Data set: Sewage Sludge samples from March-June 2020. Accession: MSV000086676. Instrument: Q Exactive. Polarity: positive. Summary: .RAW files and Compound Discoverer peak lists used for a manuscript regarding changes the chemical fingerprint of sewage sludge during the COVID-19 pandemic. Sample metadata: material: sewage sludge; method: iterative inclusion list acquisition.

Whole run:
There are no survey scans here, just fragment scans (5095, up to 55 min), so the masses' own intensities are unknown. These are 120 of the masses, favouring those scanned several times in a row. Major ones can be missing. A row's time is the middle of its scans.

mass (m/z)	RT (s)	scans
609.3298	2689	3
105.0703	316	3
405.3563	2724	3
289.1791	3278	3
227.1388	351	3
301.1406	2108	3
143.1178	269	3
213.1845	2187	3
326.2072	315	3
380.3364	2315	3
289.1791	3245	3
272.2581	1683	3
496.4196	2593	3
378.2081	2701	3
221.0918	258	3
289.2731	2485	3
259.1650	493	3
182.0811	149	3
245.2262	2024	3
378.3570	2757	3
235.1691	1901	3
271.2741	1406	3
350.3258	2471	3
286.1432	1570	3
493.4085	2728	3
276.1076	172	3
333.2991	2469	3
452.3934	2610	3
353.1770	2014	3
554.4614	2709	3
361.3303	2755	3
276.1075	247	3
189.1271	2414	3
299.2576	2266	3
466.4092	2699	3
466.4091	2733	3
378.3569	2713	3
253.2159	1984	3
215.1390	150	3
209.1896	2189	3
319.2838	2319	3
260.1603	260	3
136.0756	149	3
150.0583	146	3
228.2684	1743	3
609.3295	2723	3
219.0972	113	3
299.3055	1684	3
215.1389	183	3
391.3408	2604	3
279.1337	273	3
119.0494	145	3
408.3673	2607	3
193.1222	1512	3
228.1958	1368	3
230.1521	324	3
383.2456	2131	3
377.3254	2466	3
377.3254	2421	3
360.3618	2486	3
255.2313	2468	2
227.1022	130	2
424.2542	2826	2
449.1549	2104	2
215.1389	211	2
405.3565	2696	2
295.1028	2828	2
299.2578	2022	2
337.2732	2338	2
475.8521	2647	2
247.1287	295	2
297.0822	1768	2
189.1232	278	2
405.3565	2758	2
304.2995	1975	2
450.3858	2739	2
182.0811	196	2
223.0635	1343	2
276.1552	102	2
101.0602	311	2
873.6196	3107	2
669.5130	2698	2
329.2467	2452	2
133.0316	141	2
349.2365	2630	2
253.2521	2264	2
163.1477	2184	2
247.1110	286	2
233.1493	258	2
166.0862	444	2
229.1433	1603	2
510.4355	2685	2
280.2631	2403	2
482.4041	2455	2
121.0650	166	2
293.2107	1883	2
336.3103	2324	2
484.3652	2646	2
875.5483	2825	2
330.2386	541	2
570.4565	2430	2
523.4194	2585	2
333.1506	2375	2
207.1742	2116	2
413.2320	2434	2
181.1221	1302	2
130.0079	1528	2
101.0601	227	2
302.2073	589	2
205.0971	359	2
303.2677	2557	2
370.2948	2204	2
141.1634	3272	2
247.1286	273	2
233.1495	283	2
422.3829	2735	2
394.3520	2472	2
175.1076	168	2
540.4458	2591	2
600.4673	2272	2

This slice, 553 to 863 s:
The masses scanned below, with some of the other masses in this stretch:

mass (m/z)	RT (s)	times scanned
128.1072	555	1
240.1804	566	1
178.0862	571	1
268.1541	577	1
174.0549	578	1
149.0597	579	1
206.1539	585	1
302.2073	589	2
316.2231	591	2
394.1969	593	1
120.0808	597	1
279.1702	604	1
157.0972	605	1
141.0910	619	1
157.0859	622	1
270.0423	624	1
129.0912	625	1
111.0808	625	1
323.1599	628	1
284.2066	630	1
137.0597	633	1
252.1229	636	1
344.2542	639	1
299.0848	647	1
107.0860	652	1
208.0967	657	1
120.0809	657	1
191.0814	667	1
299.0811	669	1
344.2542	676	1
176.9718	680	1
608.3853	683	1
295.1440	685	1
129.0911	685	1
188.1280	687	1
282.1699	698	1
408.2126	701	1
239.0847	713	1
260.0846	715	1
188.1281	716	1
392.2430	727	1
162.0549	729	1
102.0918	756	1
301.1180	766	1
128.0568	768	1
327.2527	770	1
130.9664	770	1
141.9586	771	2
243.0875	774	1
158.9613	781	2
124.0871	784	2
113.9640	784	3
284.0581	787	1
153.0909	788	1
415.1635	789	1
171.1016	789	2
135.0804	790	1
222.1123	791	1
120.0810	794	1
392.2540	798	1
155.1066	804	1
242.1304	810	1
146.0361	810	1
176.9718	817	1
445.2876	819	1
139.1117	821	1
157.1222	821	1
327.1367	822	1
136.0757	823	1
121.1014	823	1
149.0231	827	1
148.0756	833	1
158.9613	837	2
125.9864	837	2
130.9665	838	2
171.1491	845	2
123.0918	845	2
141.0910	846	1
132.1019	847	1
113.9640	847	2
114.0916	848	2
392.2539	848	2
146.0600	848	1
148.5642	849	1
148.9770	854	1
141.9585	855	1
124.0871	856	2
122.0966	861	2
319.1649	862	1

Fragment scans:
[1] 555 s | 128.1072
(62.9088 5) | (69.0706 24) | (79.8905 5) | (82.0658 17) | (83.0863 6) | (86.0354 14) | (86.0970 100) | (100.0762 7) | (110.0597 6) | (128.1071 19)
Composition C7H14NO+; not identified further.
Chance of each structure for C7H13NO [M+H]+: N-[(E)-pent-1-enyl]acetamide, CCCC=CNC(C)=O 6% | 1-acetylpiperidine, CC(=O)N1CCCCC1 6% | 3-imino-5-methylhexan-2-one, CC(=O)C(=N)CC(C)C 4% | something else 84%
Assigned peaks: m/z 128.1071 C7H14NO+ (precursor) | m/z 100.0762 C5H10NO+ (C2H4 lost) | m/z 86.0970 C5H12N+ (C2H2O lost) | m/z 83.0863 C6H11+ (CH3NO lost) | m/z 82.0658 C5H8N+ (C2H6O lost) | m/z 69.0706 C5H9+ (C2H5NO lost)

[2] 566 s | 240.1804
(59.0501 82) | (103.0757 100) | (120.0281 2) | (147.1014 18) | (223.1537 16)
C10H22O5, seen as [M+NH4]+; assigned to Tetraglyme, COCCOCCOCCOCCOC. Likely class: Organooxygen compounds.
Chance of each structure for C10H22O5 [M+NH4]+: Tetraglyme, COCCOCCOCCOCCOC 99% | something else 1%
Assigned peaks: m/z 147.1014 C7H15O3+ | m/z 103.0757 C5H11O2+ | m/z 59.0501 C3H7O+

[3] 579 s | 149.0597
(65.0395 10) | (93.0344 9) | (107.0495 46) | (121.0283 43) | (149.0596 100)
C9H9O2+; most likely C9H8O2 as [M+H]+. No structure assigned.
Chance of each structure for C9H8O2 [M+H]+: 2-(4-hydroxyphenyl)cyclopropan-1-one, O=C1CC1c1ccc(O)cc1 22% | ethyl cyclohexa-1,3-dien-5-yne-1-carboxylate, CCOC(=O)c1c#cccc1 11% | 4-Chromanone, O=C1CCOc2ccccc21 4% | something else 63%
Assigned peaks: m/z 149.0596 C9H9O2+ (precursor) | m/z 121.0283 C7H5O2+ (C2H4 lost) | m/z 107.0495 C7H7O+ (C2H2O lost) | m/z 93.0344 C6H5O+ (C3H4O lost) | m/z 65.0395 C5H5+ (C4H4O2 lost)

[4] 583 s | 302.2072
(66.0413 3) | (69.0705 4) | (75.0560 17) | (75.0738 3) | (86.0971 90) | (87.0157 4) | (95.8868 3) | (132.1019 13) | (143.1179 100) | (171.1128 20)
C14H28N3O4+; most likely C14H27N3O4 as [M+H]+. No structure assigned.
Chance of each structure for C14H27N3O4 [M+H]+: Gly-Ile-Ile, CCC(C)C(NC(=O)C(NC(=O)CN)C(C)CC)C(=O)O 17% | Gly-Leu-Ile, CCC(C)C(NC(=O)C(CC(C)C)NC(=O)CN)C(=O)O 5% | Gly-Ile-Leu, CCC(C)C(NC(=O)CN)C(=O)NC(CC(C)C)C(=O)O 4% | something else 74%
Assigned peaks: m/z 171.1128 C8H15N2O2+ | m/z 143.1179 C7H15N2O+ | m/z 132.1019 C6H14NO2+ | m/z 86.0971 C5H12N+ | m/z 75.0560 C2H7N2O+ | m/z 69.0705 C5H9+

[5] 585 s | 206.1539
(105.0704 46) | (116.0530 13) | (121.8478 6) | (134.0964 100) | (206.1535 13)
C13H20NO+; most likely C13H19NO as [M+H]+. No structure assigned.
Chance of each structure for C13H19NO [M+H]+: 1-(2-phenylethylamino)pentan-3-one, CCC(=O)CCNCCc1ccccc1 11% | something else 89%
Assigned peaks: m/z 206.1535 C13H20NO+ (precursor) | m/z 134.0964 C9H12N+ (C4H8O lost) | m/z 105.0704 C8H9+

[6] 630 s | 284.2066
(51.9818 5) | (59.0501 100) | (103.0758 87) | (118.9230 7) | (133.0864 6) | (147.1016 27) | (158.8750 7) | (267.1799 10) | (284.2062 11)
[M+NH4]+ of C12H26O6, probably 2,5,8,11,14,17-Hexaoxaoctadecane, COCCOCCOCCOCCOCCOC. Likely class: Organooxygen compounds.
Chance of each structure for C12H26O6 [M+NH4]+: 2,5,8,11,14,17-Hexaoxaoctadecane, COCCOCCOCCOCCOCCOC 86% | something else 14%
Assigned peaks: m/z 284.2062 C12H30NO6+ (precursor) | m/z 147.1016 C7H15O3+ | m/z 133.0864 C6H13O3+ | m/z 103.0758 C5H11O2+ | m/z 59.0501 C3H7O+

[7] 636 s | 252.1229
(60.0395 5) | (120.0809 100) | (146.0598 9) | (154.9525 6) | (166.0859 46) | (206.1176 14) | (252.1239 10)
C13H18NO4+; most likely C13H17NO4 as [M+H]+. No structure assigned.
Assigned peaks: m/z 252.1239 C13H18NO4+ (precursor) | m/z 206.1176 C12H16NO2+ (CH2O2 lost) | m/z 166.0859 C9H12NO2+ (C4H6O2 lost) | m/z 146.0598 C9H8NO+ | m/z 120.0809 C8H10N+

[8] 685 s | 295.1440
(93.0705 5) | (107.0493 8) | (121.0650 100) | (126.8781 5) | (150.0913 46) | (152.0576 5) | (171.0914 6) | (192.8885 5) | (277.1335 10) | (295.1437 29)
C18H19N2O2+; most likely C18H18N2O2 as [M+H]+. No structure assigned.
Chance of each structure for C18H18N2O2 [M+H]+: O=C(CNCCc1ccc(O)cc1)c1c[nH]c2ccccc12 (in silico) 22% | something else 78%
Assigned peaks: m/z 295.1437 C18H19N2O2+ (precursor) | m/z 277.1335 C18H17N2O+ (H2O lost) | m/z 171.0914 C11H11N2+ | m/z 150.0913 C9H12NO+ | m/z 121.0650 C8H9O+ | m/z 107.0493 C7H7O+ | m/z 93.0705 C7H9+

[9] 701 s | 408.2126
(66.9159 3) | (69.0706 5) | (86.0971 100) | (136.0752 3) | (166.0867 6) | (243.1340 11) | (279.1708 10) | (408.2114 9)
C20H30N3O6+; most likely C20H29N3O6 as [M+H]+. No structure assigned. Likely class: Carboxylic acids and derivatives.
Chance of each structure for C20H29N3O6 [M+H]+: CC(C)CC(NC(=O)CCC(N)C(=O)O)C(=O)NC(Cc1ccccc1)C(=O)O (in silico) 20% | CCC(C)C(NC(=O)CCC(N)C(=O)O)C(=O)NC(Cc1ccccc1)C(=O)O 12% | something else 68%
Assigned peaks: m/z 408.2114 C20H30N3O6+ (precursor) | m/z 279.1708 C15H23N2O3+ | m/z 243.1340 C11H19N2O4+ | m/z 166.0867 C9H12NO2+ | m/z 86.0971 C5H12N+ | m/z 69.0706 C5H9+

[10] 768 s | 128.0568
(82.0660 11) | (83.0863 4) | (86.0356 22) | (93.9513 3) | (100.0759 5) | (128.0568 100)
C3H6N5O+; most likely C3H5N5O as [M+H]+. No structure assigned.

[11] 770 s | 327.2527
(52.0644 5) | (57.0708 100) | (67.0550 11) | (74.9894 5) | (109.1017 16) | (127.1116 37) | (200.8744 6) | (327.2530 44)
Best ion formula, uncertain: C19H35O4+.
Assigned peaks: m/z 327.2530 C19H35O4+ (precursor) | m/z 127.1116 C8H15O+ | m/z 109.1017 C8H13+ | m/z 67.0550 C5H7+ | m/z 57.0708 C4H9+

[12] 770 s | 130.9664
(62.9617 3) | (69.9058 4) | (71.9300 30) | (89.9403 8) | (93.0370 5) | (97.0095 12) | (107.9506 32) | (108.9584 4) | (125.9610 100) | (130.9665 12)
Likely inorganic or metal-containing ion.

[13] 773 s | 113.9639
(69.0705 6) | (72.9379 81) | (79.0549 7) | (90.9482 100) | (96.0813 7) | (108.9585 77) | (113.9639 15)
Likely iron adduct ion: FeC2H4NO+.

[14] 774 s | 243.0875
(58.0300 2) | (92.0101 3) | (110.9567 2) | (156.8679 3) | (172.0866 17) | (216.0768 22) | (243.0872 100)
[M+H]+ of C12H10N4O2; best candidate, uncertain: lumichrome, Cc1cc2nc3[nH]c(=O)[nH]c(=O)c3nc2cc1C. Likely class: Pteridines and derivatives.
Chance of each structure for C12H10N4O2 [M+H]+: lumichrome, Cc1cc2nc3[nH]c(=O)[nH]c(=O)c3nc2cc1C 55% | Cc1cc(C)c2nc3c(=O)[nH][nH]c(=O)c3nc2c1 15% | 6,9-dimethyl-1H-benzo[g]pteridine-2,4-dione, Cc1ccc(C)c2nc3c(=O)[nH]c(=O)[nH]c3nc12 8% | 7,9-dimethyl-1H-benzo[g]pteridine-2,4-dione, Cc1cc(C)c2nc3[nH]c(=O)[nH]c(=O)c3nc2c1 3% | something else 19%
Assigned peaks: m/z 243.0872 C12H11N4O2+ (precursor) | m/z 216.0768 C11H10N3O2+ (HCN lost) | m/z 172.0866 C10H10N3+ (C2HNO2 lost)

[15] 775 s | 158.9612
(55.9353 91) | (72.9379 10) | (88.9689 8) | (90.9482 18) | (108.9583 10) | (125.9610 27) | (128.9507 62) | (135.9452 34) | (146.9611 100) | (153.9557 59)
Likely inorganic or metal-containing ion.

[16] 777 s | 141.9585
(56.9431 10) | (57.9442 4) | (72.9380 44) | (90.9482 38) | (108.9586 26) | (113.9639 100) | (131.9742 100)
Likely inorganic or metal-containing ion.

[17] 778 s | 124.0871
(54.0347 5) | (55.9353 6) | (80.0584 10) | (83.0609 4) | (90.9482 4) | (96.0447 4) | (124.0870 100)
Best ion formula, uncertain: C6H10N3+. This scan alone may not settle the call.

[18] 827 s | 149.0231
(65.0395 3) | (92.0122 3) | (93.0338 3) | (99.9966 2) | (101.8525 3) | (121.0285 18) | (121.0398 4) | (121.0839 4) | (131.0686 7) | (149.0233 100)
Composition C8H5O3+; not identified further.
Assigned peaks: m/z 149.0233 C8H5O3+ (precursor) | m/z 121.0285 C7H5O2+ (CO lost) | m/z 93.0338 C6H5O+ (C2O2 lost) | m/z 65.0395 C5H5+ (C3O3 lost)

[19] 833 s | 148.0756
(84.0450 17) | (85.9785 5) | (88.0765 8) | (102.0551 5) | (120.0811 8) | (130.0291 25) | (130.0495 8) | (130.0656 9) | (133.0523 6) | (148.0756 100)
C9H10NO+; most likely C9H9NO as [M+H]+. No structure assigned.

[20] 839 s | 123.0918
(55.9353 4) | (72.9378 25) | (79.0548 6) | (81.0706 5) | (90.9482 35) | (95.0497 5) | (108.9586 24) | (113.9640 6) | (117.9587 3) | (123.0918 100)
Best ion formula, uncertain: C7H11N2+. This spectrum alone may not be enough to confirm it.

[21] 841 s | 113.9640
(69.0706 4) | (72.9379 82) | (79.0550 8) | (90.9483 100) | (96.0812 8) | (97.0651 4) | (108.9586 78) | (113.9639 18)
Likely iron adduct ion: FeC2H4NO+.

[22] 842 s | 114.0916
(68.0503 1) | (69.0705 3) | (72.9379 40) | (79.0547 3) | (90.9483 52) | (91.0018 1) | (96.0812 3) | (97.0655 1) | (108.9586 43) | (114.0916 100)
Best ion formula, uncertain: C6H12NO+. Some main peaks are unassigned, so the spectrum may be mixed.

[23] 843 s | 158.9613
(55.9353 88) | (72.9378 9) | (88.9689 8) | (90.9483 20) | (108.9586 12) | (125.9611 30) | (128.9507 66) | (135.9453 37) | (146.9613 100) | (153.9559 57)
Likely salt cluster ion.

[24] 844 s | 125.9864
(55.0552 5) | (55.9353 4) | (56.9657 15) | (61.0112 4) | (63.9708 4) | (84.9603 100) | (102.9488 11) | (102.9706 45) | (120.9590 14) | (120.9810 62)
Likely inorganic or metal-containing ion.

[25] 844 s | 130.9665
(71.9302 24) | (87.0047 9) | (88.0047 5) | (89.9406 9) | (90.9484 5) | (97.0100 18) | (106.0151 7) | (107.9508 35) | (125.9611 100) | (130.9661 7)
Likely inorganic or metal-containing ion.

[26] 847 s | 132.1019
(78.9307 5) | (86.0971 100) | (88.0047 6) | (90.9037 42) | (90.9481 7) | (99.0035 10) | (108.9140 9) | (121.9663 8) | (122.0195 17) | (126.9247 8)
[M+H]+ of C6H13NO2; a weak lead is Leucine, CC(C)CC(N)C(=O)O or something close to it. Likely class: Carboxylic acids and derivatives.
Assigned peaks: m/z 86.0971 C5H12N+ (CH2O2 lost)

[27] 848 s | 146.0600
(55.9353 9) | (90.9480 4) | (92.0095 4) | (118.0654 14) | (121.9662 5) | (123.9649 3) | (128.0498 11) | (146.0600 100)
Composition C9H8NO+; not identified further.

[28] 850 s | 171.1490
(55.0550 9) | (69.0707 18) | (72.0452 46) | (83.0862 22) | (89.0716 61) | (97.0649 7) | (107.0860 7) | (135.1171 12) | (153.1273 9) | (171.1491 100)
[M+H]+ of C9H18N2O; best candidate, uncertain: 3-Cyclohexyl-1,1-dimethylurea, CN(C)C(=O)NC1CCCCC1.
Chance of each structure for C9H18N2O [M+H]+: 3-Cyclohexyl-1,1-dimethylurea, CN(C)C(=O)NC1CCCCC1 59% | something else 41%
Assigned peaks: m/z 171.1491 C9H19N2O+ (precursor) | m/z 107.0860 C8H11+ | m/z 97.0649 C6H9O+ (C3H10N2 lost) | m/z 89.0716 C3H9N2O+ (C6H10 lost) | m/z 83.0862 C6H11+ (C3H8N2O lost) | m/z 72.0452 C3H6NO+ (C6H13N lost) | m/z 69.0707 C5H9+ | m/z 55.0550 C4H7+

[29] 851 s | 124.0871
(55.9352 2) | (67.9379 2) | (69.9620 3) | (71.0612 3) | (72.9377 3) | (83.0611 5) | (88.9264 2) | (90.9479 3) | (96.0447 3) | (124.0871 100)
Best ion formula, uncertain: C6H10N3+. This scan alone may not settle the call.

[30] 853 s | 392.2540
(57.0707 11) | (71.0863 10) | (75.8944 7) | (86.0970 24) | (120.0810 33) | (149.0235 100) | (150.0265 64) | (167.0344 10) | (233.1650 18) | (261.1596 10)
[M+H]+ of C21H33N3O4; a weak lead is Leu-Leu-Phe, CC(C)CC(N)C(=O)NC(CC(C)C)C(=O)NC(Cc1ccccc1)C(=O)O or something close to it. Likely class: Polypeptides. This scan alone may not settle the call.
Chance of each structure for C21H33N3O4 [M+H]+: Leu-Leu-Phe, CC(C)CC(N)C(=O)NC(CC(C)C)C(=O)NC(Cc1ccccc1)C(=O)O 21% | Leu-Ile-Phe, CCC(C)C(NC(=O)C(N)CC(C)C)C(=O)NC(Cc1ccccc1)C(=O)O 9% | Ile-Leu-Phe, CCC(C)C(N)C(=O)NC(CC(C)C)C(=O)NC(Cc1ccccc1)C(=O)O 5% | Ile-Ile-Phe, CCC(C)C(N)C(=O)NC(C(=O)NC(Cc1ccccc1)C(=O)O)C(C)CC 5% | something else 60%
Assigned peaks: m/z 261.1596 C15H21N2O2+ | m/z 233.1650 C14H21N2O+ | m/z 167.0344 C8H7O4+ | m/z 149.0235 C8H5O3+ | m/z 120.0810 C8H10N+ | m/z 86.0970 C5H12N+ | m/z 71.0863 C5H11+ | m/z 57.0707 C4H9+

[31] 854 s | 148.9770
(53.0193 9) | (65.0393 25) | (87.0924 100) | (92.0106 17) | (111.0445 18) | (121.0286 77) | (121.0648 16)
Not annotated.

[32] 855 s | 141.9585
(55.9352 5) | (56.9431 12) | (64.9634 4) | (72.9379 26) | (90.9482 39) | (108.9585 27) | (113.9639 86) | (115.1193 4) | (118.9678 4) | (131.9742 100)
Likely inorganic or metal-containing ion.

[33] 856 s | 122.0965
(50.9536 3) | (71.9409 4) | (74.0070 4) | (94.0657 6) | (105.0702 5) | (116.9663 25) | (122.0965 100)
Best ion formula, uncertain: C8H12N+.

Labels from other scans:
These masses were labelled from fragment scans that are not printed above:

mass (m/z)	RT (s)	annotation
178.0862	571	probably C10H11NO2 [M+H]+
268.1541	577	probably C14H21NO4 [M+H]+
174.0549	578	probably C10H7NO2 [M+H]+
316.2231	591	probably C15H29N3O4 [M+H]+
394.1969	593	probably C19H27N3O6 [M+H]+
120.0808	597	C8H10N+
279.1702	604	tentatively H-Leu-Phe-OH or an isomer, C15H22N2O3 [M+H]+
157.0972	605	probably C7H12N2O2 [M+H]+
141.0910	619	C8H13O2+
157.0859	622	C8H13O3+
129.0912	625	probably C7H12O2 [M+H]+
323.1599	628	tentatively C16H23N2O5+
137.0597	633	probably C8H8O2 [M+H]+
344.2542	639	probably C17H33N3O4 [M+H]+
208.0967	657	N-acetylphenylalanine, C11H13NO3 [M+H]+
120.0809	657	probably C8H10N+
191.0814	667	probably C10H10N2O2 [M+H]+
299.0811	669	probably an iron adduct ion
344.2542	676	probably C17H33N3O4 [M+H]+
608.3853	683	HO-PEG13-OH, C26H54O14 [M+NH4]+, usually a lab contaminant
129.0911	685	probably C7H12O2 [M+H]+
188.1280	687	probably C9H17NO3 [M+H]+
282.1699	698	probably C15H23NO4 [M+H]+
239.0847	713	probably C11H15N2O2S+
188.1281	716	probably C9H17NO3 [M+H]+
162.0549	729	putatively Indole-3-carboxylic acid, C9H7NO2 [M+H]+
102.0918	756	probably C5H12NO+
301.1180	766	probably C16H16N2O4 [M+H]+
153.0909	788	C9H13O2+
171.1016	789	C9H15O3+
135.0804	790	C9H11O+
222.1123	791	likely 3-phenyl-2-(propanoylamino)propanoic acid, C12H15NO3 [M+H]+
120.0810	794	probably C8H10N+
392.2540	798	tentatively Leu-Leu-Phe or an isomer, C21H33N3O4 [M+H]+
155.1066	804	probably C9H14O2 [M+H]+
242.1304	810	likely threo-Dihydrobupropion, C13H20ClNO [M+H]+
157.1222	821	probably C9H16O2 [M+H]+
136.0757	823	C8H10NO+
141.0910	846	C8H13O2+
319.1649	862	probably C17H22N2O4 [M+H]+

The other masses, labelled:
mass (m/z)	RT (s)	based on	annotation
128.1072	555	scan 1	C7H14NO+
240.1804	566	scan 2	Tetraglyme, C10H22O5 [M+NH4]+, usually a lab contaminant
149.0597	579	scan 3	probably C9H8O2 [M+H]+
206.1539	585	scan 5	probably C13H19NO [M+H]+
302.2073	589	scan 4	probably C14H27N3O4 [M+H]+
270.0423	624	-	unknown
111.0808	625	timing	probably [M+H-H2O]+ of the molecule that gives 129.0912 (C7H12O2)
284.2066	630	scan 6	likely 2,5,8,11,14,17-Hexaoxaoctadecane, C12H26O6 [M+NH4]+, usually a lab contaminant
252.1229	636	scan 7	probably C13H17NO4 [M+H]+
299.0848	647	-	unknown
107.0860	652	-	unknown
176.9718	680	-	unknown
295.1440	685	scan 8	probably C18H18N2O2 [M+H]+
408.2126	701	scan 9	probably C20H29N3O6 [M+H]+
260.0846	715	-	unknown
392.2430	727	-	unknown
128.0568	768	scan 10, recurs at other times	probably C3H5N5O [M+H]+ (perhaps background, or a peak's tail)
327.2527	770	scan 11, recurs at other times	tentatively C19H35O4+ (perhaps background, or a peak's tail)
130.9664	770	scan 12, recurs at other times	probably an inorganic or metal-containing ion (perhaps background, or a peak's tail)
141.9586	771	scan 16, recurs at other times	probably an inorganic or metal-containing ion (perhaps background, or a peak's tail)
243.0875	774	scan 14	tentatively lumichrome, C12H10N4O2 [M+H]+
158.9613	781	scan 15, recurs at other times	probably an inorganic or metal-containing ion (perhaps background, or a peak's tail)
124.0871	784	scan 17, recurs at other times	tentatively C6H10N3+ (perhaps background, or a peak's tail)
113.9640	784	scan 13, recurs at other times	probably an iron adduct ion (perhaps background, or a peak's tail)
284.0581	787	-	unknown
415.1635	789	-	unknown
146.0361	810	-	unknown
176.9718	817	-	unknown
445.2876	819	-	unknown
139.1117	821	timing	probably [M+H-H2O]+ of the molecule that gives 157.1222 (C9H16O2)
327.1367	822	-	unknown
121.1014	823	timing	probably [M+H-2H2O]+ of the molecule that gives 157.1222 (C9H16O2)
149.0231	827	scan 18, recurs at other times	C8H5O3+ (perhaps background, or a peak's tail)
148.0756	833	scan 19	probably C9H9NO [M+H]+
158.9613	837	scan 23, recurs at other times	probably a salt cluster ion (perhaps background, or a peak's tail)
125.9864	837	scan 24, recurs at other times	probably an inorganic or metal-containing ion (perhaps background, or a peak's tail)
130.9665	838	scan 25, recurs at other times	probably an inorganic or metal-containing ion (perhaps background, or a peak's tail)
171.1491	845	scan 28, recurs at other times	tentatively 3-Cyclohexyl-1,1-dimethylurea, C9H18N2O [M+H]+ (perhaps background, or a peak's tail)
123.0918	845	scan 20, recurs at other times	tentatively C7H11N2+ (perhaps background, or a peak's tail)
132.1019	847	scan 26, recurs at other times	tentatively Leucine or an isomer, C6H13NO2 [M+H]+ (perhaps background, or a peak's tail)
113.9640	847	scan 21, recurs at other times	probably an iron adduct ion (perhaps background, or a peak's tail)
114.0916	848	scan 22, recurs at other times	tentatively C6H12NO+ (the spectrum may be mixed) (perhaps background, or a peak's tail)
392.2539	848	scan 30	tentatively Leu-Leu-Phe or an isomer, C21H33N3O4 [M+H]+
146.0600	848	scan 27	probably C9H8NO+
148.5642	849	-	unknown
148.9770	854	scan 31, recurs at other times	unknown (perhaps background, or a peak's tail)
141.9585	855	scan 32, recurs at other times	probably an inorganic or metal-containing ion (perhaps background, or a peak's tail)
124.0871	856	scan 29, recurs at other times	tentatively C6H10N3+ (perhaps background, or a peak's tail)
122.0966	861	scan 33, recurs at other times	tentatively C8H12N+ (perhaps background, or a peak's tail)

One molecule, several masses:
- At 625 s, 2 masses probably come from one molecule, C7H12O2: 129.0912 [M+H]+ and 111.0808 [M+H-H2O]+.
- At 821 s, 3 masses probably come from one molecule, C9H16O2: 157.1222 [M+H]+, 139.1117 [M+H-H2O]+ and 121.1014 [M+H-2H2O]+.